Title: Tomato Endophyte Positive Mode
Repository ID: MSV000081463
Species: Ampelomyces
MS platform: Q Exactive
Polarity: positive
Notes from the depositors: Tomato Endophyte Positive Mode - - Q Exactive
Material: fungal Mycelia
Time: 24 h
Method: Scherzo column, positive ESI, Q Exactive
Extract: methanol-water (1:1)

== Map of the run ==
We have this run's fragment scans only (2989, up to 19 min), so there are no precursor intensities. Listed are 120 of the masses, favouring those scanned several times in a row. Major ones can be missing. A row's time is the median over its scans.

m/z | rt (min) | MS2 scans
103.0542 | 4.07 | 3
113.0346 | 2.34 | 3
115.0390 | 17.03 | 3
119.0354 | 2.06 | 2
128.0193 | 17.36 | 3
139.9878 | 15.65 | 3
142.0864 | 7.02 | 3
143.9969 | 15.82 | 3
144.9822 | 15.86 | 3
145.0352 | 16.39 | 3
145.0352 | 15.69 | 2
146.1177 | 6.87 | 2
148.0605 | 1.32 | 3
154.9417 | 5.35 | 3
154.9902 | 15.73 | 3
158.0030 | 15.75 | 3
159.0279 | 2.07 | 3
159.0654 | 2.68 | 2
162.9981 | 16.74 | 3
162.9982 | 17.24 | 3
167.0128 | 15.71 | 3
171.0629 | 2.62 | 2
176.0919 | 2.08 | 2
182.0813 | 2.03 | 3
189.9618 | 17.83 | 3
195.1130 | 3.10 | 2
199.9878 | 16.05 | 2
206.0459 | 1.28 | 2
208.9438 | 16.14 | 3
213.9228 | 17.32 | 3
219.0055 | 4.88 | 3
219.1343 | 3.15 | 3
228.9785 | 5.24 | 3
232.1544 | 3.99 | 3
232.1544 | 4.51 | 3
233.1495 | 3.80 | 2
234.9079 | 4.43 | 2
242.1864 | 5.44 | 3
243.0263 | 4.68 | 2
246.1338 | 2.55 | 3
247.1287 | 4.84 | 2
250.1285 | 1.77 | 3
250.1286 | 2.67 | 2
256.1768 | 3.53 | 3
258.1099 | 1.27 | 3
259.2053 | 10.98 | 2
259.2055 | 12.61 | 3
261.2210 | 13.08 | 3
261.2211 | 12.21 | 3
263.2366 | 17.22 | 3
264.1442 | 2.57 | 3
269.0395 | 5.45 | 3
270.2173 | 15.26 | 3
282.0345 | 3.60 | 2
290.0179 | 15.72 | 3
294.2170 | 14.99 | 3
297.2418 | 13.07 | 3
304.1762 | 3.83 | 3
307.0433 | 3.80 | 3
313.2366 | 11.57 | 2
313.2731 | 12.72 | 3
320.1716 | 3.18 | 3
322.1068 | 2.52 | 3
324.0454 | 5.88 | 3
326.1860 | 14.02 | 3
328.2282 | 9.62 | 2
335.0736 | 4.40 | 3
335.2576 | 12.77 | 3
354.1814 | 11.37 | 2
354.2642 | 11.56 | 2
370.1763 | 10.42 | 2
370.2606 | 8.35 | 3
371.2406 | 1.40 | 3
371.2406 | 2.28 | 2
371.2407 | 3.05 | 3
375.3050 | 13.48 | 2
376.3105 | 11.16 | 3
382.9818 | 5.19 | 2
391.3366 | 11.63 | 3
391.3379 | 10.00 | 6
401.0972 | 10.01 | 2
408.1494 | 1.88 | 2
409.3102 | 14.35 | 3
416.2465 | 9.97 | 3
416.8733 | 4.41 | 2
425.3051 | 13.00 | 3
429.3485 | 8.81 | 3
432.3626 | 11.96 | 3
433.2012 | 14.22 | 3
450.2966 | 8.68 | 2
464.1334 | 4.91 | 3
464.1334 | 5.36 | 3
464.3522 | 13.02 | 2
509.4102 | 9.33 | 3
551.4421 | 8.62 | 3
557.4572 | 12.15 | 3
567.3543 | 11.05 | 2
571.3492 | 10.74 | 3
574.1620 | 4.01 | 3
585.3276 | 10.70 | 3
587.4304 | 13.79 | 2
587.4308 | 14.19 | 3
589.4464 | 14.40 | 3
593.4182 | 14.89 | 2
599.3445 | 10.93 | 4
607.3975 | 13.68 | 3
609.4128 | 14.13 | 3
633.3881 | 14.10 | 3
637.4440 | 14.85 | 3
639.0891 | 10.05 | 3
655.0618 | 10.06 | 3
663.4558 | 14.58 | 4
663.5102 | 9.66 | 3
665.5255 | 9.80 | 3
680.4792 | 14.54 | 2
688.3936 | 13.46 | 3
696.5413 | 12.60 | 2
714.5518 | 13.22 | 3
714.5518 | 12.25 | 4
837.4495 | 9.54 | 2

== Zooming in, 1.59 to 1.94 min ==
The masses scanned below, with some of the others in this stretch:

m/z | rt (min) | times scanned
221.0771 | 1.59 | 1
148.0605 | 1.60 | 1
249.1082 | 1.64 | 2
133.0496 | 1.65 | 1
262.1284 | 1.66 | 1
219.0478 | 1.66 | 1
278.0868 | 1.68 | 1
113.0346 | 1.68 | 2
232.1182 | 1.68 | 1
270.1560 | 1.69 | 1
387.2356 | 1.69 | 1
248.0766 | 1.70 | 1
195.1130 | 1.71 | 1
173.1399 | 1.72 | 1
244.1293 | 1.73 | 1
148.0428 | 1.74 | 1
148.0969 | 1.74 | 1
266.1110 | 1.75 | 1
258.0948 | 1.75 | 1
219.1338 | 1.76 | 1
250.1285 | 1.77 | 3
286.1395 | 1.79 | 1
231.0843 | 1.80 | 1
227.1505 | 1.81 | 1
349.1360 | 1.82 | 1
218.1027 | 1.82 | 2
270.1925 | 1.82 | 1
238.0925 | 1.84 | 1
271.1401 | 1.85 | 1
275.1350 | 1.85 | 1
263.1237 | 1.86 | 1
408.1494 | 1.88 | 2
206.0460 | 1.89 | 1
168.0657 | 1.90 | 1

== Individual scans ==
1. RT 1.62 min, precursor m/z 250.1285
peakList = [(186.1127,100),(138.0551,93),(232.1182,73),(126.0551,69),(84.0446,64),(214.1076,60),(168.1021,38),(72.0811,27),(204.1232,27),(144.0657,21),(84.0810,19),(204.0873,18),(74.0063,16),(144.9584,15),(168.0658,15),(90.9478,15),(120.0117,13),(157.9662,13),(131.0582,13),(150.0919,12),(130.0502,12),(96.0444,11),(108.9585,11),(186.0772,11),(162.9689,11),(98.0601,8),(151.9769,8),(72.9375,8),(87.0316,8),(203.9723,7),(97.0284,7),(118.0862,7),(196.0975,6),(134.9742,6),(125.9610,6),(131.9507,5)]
Ion C10H20NO6+, likely [M+H]+ of C10H19NO6; structure open. Likely class: Organooxygen compounds.
Annotated peaks: 72.0811 = C4H10N+; 84.0446 = C4H6NO+; 84.0810 = C5H10N+; 96.0444 = C5H6NO+; 97.0284 = C5H5O2+; 98.0601 = C5H8NO+; 118.0862 = C5H12NO2+; 126.0551 = C6H8NO2+; 130.0502 = C5H8NO3+; 138.0551 = C7H8NO2+; 144.0657 = C6H10NO3+; 150.0919 = C9H12NO+; 168.0658 = C8H10NO3+; 168.1021 = C9H14NO2+; 186.1127 = C9H16NO3+ (loss of CH2O2 + H2O); 196.0975 = C10H14NO3+ (loss of 3 H2O); 204.0873 = C8H14NO5+ (loss of C2H6O); 204.1232 = C9H18NO4+ (loss of CH2O2); 214.1076 = C10H16NO4+ (loss of 2 H2O); 232.1182 = C10H18NO5+ (loss of H2O)

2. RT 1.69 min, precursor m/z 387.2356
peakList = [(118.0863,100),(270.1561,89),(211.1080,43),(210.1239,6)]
Small ions: 118.0863 C5H12NO2+. No confident formula. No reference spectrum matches.

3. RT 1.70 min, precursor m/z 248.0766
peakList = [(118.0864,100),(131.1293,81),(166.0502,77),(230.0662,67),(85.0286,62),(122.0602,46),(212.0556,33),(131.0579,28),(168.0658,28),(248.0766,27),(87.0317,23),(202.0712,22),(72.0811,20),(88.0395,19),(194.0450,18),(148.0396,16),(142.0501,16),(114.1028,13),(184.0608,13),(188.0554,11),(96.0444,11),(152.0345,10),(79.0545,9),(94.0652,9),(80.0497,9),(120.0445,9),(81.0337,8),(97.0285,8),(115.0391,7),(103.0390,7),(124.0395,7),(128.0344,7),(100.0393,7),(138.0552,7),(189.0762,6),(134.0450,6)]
Ion C9H14NO7+, likely [M+H]+ of C9H13NO7; structure open.
Annotated peaks: 72.0811 = C4H10N+; 79.0545 = C6H7+; 80.0497 = C5H6N+; 81.0337 = C5H5O+; 85.0286 = C4H5O2+; 88.0395 = C3H6NO2+; 94.0652 = C6H8N+; 96.0444 = C5H6NO+; 97.0285 = C5H5O2+; 100.0393 = C4H6NO2+; 103.0390 = C4H7O3+; 115.0391 = C5H7O3+; 118.0864 = C5H12NO2+; 120.0445 = C7H6NO+; 122.0602 = C7H8NO+; 124.0395 = C6H6NO2+; 128.0344 = C5H6NO3+; 134.0450 = C4H8NO4+; 138.0552 = C7H8NO2+; 142.0501 = C6H8NO3+; 148.0396 = C8H6NO2+; 152.0345 = C7H6NO3+; 166.0502 = C8H8NO3+; 168.0658 = C8H10NO3+ (loss of CH4O4); 184.0608 = C8H10NO4+ (loss of CH2O2 + H2O); 188.0554 = C7H10NO5+ (loss of C2H4O2); 189.0762 = C8H13O5+ (loss of CHNO2); 194.0450 = C9H8NO4+ (loss of 3 H2O); 202.0712 = C8H12NO5+ (loss of CH2O2); 212.0556 = C9H10NO5+ (loss of 2 H2O); 230.0662 = C9H12NO6+ (loss of H2O); 248.0766 = C9H14NO7+ (precursor)

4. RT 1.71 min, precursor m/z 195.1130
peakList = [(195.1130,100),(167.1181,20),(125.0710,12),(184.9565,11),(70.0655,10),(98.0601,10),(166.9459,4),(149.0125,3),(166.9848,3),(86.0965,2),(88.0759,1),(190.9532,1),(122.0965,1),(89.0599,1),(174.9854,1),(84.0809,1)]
Ion C10H15N2O2+, likely [M+H]+ of C10H14N2O2; structure open.
Annotated peaks: 70.0655 = C4H8N+; 84.0809 = C5H10N+; 86.0965 = C5H12N+; 88.0759 = C4H10NO+; 98.0601 = C5H8NO+ (loss of C5H7NO); 122.0965 = C8H12N+ (loss of C2H3NO2); 125.0710 = C6H9N2O+ (loss of C4H6O); 167.1181 = C9H15N2O+ (loss of CO); 195.1130 = C10H15N2O2+ (precursor)
Chance of each structure for C10H14N2O2 [M+H]+: O=C1C2CCCN2C(=O)C2CCCN12, p=0.49; 3,6-dicyclopropylpiperazine-2,5-dione, O=C1NC(C2CC2)C(=O)NC1C1CC1, p=0.05; O=C1NC(C2CC2)C(=O)N2CCCC12, p=0.05; none of these, p=0.41

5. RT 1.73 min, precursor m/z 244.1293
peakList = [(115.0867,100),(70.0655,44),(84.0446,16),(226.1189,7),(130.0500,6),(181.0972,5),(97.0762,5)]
Ion C10H18N3O4+, likely [M+H]+ of C10H17N3O4; structure open. Likely class: Carboxylic acids and derivatives.
Annotated peaks: 70.0655 = C4H8N+; 84.0446 = C4H6NO+; 97.0762 = C5H9N2+; 115.0867 = C5H11N2O+; 130.0500 = C5H8NO3+; 181.0972 = C9H13N2O2+ (loss of CH5NO2); 226.1189 = C10H16N3O3+ (loss of H2O)
Chance of each structure: NC(CCC(=O)NC1CCCNC1=O)C(=O)O as [M+H]+ (in silico), p=0.14; Prolyl-Gamma-glutamate, NC(CCC(=O)NC(=O)C1CCCN1)C(=O)O as [M+H]+, p=0.08; N5-((S)-4-Amino-1-carboxybutyl)-glutamine, NCCCC(NC(=O)CCC(N)C(=O)O)C(=O)O as [M+H-H2O]+, p=0.03; none of these, p=0.75

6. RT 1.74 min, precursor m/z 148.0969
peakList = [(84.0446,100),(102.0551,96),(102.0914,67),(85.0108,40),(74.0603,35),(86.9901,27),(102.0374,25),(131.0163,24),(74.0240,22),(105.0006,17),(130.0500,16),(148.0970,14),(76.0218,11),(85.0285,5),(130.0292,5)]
Composition C6H14NO3+; not identified further. Likely class: Carboxylic acids and derivatives.
Annotated peaks: 74.0240 = C2H4NO2+ (loss of C4H10O); 74.0603 = C3H8NO+ (loss of C3H6O2); 84.0446 = C4H6NO+; 85.0285 = C4H5O2+; 102.0551 = C4H8NO2+ (loss of C2H6O); 102.0914 = C5H12NO+ (loss of CH2O2); 148.0970 = C6H14NO3+ (precursor)

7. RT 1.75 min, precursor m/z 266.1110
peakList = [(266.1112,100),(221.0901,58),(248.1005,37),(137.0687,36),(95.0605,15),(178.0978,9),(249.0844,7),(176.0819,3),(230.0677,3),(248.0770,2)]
Appears at about the same time as scan 5, and the two masses fit one molecule, C10H17N3O4, as [M+H]+ there and [M+Na]+ here. That would make the ion C10H17N3NaO4+.
Annotated peaks: 95.0605 = C5H7N2+; 137.0687 = C5H10N2NaO+; 176.0819 = C9H10N3O+; 178.0978 = C9H12N3O+; 221.0901 = C9H14N2NaO3+ (loss of CH3NO); 248.1005 = C10H15N3NaO3+ (loss of H2O); 249.0844 = C10H14N2NaO4+ (loss of NH3); 266.1112 = C10H17N3NaO4+ (precursor)

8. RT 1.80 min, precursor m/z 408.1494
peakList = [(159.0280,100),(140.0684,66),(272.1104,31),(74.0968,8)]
Small ions: 74.0968 C4H12N+. No confident formula. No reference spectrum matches.

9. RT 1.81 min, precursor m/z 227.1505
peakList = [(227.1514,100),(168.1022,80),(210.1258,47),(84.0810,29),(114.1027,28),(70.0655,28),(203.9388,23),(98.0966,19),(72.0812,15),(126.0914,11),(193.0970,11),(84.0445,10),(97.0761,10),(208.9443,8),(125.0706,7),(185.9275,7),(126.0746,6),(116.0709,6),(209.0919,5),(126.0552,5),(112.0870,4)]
Tentative composition C10H19N4O2+.
Annotated peaks: 70.0655 = C4H8N+; 72.0812 = C4H10N+; 84.0445 = C4H6NO+; 84.0810 = C5H10N+; 97.0761 = C5H9N2+; 98.0966 = C6H12N+; 112.0870 = C5H10N3+; 114.1027 = C5H12N3+; 116.0709 = C5H10NO2+; 125.0706 = C6H9N2O+; 126.0552 = C6H8NO2+; 126.0914 = C7H12NO+; 168.1022 = C9H14NO2+ (loss of CH5N3); 227.1514 = C10H19N4O2+ (precursor)

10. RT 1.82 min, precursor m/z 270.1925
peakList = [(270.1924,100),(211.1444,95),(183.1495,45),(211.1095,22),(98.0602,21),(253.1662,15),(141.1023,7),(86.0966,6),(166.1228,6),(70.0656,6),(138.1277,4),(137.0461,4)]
[M+H]+ of C12H23N5O2; a weak lead is cyclo(L-Leu-Arg), CC(C)CC1NC(=O)C(CCCNC(=N)N)NC1=O or something close to it.
Annotated peaks: 70.0656 = C4H8N+; 86.0966 = C5H12N+; 98.0602 = C5H8NO+; 137.0461 = C5H5N4O+; 138.1277 = C9H16N+; 141.1023 = C7H13N2O+; 166.1228 = C10H16NO+; 183.1495 = C10H19N2O+ (loss of C2H5N3O); 211.1444 = C11H19N2O2+ (loss of CH5N3); 253.1662 = C12H21N4O2+ (loss of NH3); 270.1924 = C12H24N5O2+ (precursor)
Chance of each structure for C12H23N5O2 [M+H]+: cyclo(L-Leu-Arg), CC(C)CC1NC(=O)C(CCCNC(=N)N)NC1=O, p=0.26; CCC(C)C1NC(=O)C(CCCNC(=N)N)NC1=O (in silico), p=0.07; none of these, p=0.67

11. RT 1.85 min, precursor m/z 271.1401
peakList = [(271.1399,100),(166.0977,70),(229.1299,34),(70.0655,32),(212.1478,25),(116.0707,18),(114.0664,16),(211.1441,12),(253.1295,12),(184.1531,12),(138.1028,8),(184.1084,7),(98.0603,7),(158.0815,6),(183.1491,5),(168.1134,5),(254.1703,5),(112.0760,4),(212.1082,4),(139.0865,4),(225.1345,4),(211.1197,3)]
Ion C11H19N4O4+, likely [M+H]+ of C11H18N4O4; structure open. Likely class: Carboxylic acids and derivatives.
Annotated peaks: 70.0655 = C4H8N+; 98.0603 = C5H8NO+; 112.0760 = C6H10NO+; 114.0664 = C4H8N3O+; 116.0707 = C5H10NO2+; 138.1028 = C7H12N3+; 139.0865 = C7H11N2O+; 158.0815 = C7H12NO3+; 166.0977 = C8H12N3O+; 168.1134 = C8H14N3O+; 183.1491 = C10H19N2O+ (loss of CN2O3); 184.1084 = C8H14N3O2+ (loss of C3H5NO2); 211.1197 = C9H15N4O2+ (loss of C2H4O2); 225.1345 = C10H17N4O2+ (loss of CH2O2); 229.1299 = C9H17N4O3+ (loss of C2H2O); 253.1295 = C11H17N4O3+ (loss of H2O); 271.1399 = C11H19N4O4+ (precursor)
Chance of each structure for C11H18N4O4 [M+H]+: CC(=O)NC(CCCN=C1NC(=O)C(C)N1)C(=O)O (in silico), p=0.20; none of these, p=0.80

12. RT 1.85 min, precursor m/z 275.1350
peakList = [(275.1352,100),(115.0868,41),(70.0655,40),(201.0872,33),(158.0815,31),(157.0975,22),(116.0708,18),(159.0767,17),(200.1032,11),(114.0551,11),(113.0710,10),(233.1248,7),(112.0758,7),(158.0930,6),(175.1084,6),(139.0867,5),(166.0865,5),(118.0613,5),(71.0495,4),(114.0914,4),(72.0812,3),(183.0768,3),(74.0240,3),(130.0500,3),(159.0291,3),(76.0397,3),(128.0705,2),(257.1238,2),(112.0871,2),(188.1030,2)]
Ion C10H19N4O5+, likely [M+H]+ of C10H18N4O5; structure open. Likely class: Carboxylic acids and derivatives.
Annotated peaks: 70.0655 = C4H8N+; 71.0495 = C4H7O+; 72.0812 = C4H10N+; 74.0240 = C2H4NO2+; 76.0397 = C2H6NO2+; 112.0758 = C6H10NO+; 112.0871 = C5H10N3+; 113.0710 = C5H9N2O+; 114.0551 = C5H8NO2+; 114.0914 = C6H12NO+; 115.0868 = C5H11N2O+; 116.0708 = C5H10NO2+; 118.0613 = C3H8N3O2+; 128.0705 = C6H10NO2+; 130.0500 = C5H8NO3+; 139.0867 = C7H11N2O+; 157.0975 = C7H13N2O2+; 158.0815 = C7H12NO3+; 158.0930 = C6H12N3O2+; 159.0291 = C6H7O5+; 159.0767 = C6H11N2O3+; 166.0865 = C9H12NO2+; 175.1084 = C7H15N2O3+; 183.0768 = C8H11N2O3+ (loss of C2H8N2O2); 188.1030 = C7H14N3O3+ (loss of C3H5NO2); 200.1032 = C8H14N3O3+ (loss of C2H5NO2); 201.0872 = C8H13N2O4+ (loss of C2H6N2O); 233.1248 = C8H17N4O4+ (loss of C2H2O); 257.1238 = C10H17N4O4+ (loss of H2O); 275.1352 = C10H19N4O5+ (precursor)

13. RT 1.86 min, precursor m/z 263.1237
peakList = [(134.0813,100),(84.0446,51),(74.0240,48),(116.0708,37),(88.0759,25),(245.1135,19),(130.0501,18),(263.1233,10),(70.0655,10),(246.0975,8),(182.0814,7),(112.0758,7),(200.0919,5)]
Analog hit: Glu-Thr | CC(O)C(NC(=O)C(N)CCC(=O)O)C(=O)O | [M+H]+ | delta +14.0157 | +CH2. 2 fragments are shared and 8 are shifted. Likely C10H18N2O6, observed as [M+H]+. The link is tentative.
Annotated peaks: 70.0655 = C4H8N+; 84.0446 = C4H6NO+; 88.0759 = C4H10NO+; 116.0708 = C5H10NO2+; 130.0501 = C5H8NO3+; 134.0813 = C5H12NO3+; 182.0814 = C9H12NO3+; 245.1135 = C10H17N2O5+ (loss of H2O); 263.1233 = C10H19N2O6+ (precursor)

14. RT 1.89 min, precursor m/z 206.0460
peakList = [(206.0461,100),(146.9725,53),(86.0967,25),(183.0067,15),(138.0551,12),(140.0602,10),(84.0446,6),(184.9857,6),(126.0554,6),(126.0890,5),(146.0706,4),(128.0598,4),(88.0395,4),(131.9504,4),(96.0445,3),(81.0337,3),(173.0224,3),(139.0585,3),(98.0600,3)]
Tentative composition C5H13NNaO4S+.
Annotated peaks: 81.0337 = C5H5O+; 84.0446 = C4H6NO+; 86.0967 = C5H12N+; 88.0395 = C3H6NO2+; 96.0445 = C5H6NO+; 98.0600 = C5H8NO+; 126.0890 = C5H13NNaO+ (loss of SO3); 146.9725 = C2H4NaO4S+ (loss of C3H9N); 206.0461 = C5H13NNaO4S+ (precursor)
Chance of each structure for C5H13NO4S [M+Na]+: choline sulfate, C[N+](C)(C)CCOS(=O)(=O)[O-], p=0.34; CCCNCCOS(=O)(=O)O (in silico), p=0.03; none of these, p=0.63

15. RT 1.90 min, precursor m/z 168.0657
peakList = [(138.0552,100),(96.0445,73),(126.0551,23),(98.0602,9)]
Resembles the [M+H-2H2O]+ spectrum of N-acetylglucosamine (CC(=O)NC1C(O)OC(CO)C(O)C1O, m/z 186.0761); the precursor differs by -H2O. (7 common, 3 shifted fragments) That gives C8H10NO3+. The scaffold is a hypothesis.
Annotated peaks: 96.0445 = C5H6NO+ (loss of C3H4O2); 98.0602 = C5H8NO+ (loss of C3H2O2); 126.0551 = C6H8NO2+ (loss of C2H2O); 138.0552 = C7H8NO2+ (loss of CH2O)

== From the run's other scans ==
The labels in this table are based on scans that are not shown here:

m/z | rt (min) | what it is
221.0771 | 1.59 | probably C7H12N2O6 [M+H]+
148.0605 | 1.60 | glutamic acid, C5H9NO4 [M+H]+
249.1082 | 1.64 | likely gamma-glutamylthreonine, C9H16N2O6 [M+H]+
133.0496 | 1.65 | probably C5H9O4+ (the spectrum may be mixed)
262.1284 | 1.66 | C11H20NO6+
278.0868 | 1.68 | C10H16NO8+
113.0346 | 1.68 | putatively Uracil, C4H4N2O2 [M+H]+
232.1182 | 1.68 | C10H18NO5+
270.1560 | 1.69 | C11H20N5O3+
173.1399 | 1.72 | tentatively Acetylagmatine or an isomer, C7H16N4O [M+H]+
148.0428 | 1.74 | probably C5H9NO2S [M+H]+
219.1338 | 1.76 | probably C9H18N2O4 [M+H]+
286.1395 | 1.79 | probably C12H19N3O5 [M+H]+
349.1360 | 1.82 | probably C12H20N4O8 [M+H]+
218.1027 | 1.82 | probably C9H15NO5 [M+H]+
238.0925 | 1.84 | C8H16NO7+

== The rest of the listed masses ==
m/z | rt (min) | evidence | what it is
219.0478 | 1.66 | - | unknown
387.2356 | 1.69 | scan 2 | unknown
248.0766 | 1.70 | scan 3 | probably C9H13NO7 [M+H]+
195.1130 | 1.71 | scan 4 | probably C10H14N2O2 [M+H]+
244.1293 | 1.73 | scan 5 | probably C10H17N3O4 [M+H]+
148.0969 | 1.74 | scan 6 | C6H14NO3+
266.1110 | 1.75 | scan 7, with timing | probably [M+Na]+ of the molecule that gives 244.1293 (C10H17N3O4)
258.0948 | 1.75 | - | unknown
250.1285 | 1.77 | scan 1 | probably C10H19NO6 [M+H]+
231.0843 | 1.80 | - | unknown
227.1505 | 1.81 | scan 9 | tentatively C10H19N4O2+
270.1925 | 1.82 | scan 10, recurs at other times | tentatively cyclo(L-Leu-Arg) or an isomer, C12H23N5O2 [M+H]+ (perhaps background, or a peak's tail)
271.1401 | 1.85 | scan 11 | probably C11H18N4O4 [M+H]+
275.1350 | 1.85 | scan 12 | probably C10H18N4O5 [M+H]+
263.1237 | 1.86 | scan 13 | probably C10H18N2O6 [M+H]+
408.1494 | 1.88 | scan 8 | unknown
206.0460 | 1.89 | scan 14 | tentatively C5H13NNaO4S+
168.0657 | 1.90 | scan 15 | C8H10NO3+

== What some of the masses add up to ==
- At 1.73 min, 2 masses probably come from one molecule, C10H17N3O4: 244.1293 [M+H]+ and 266.1110 [M+Na]+.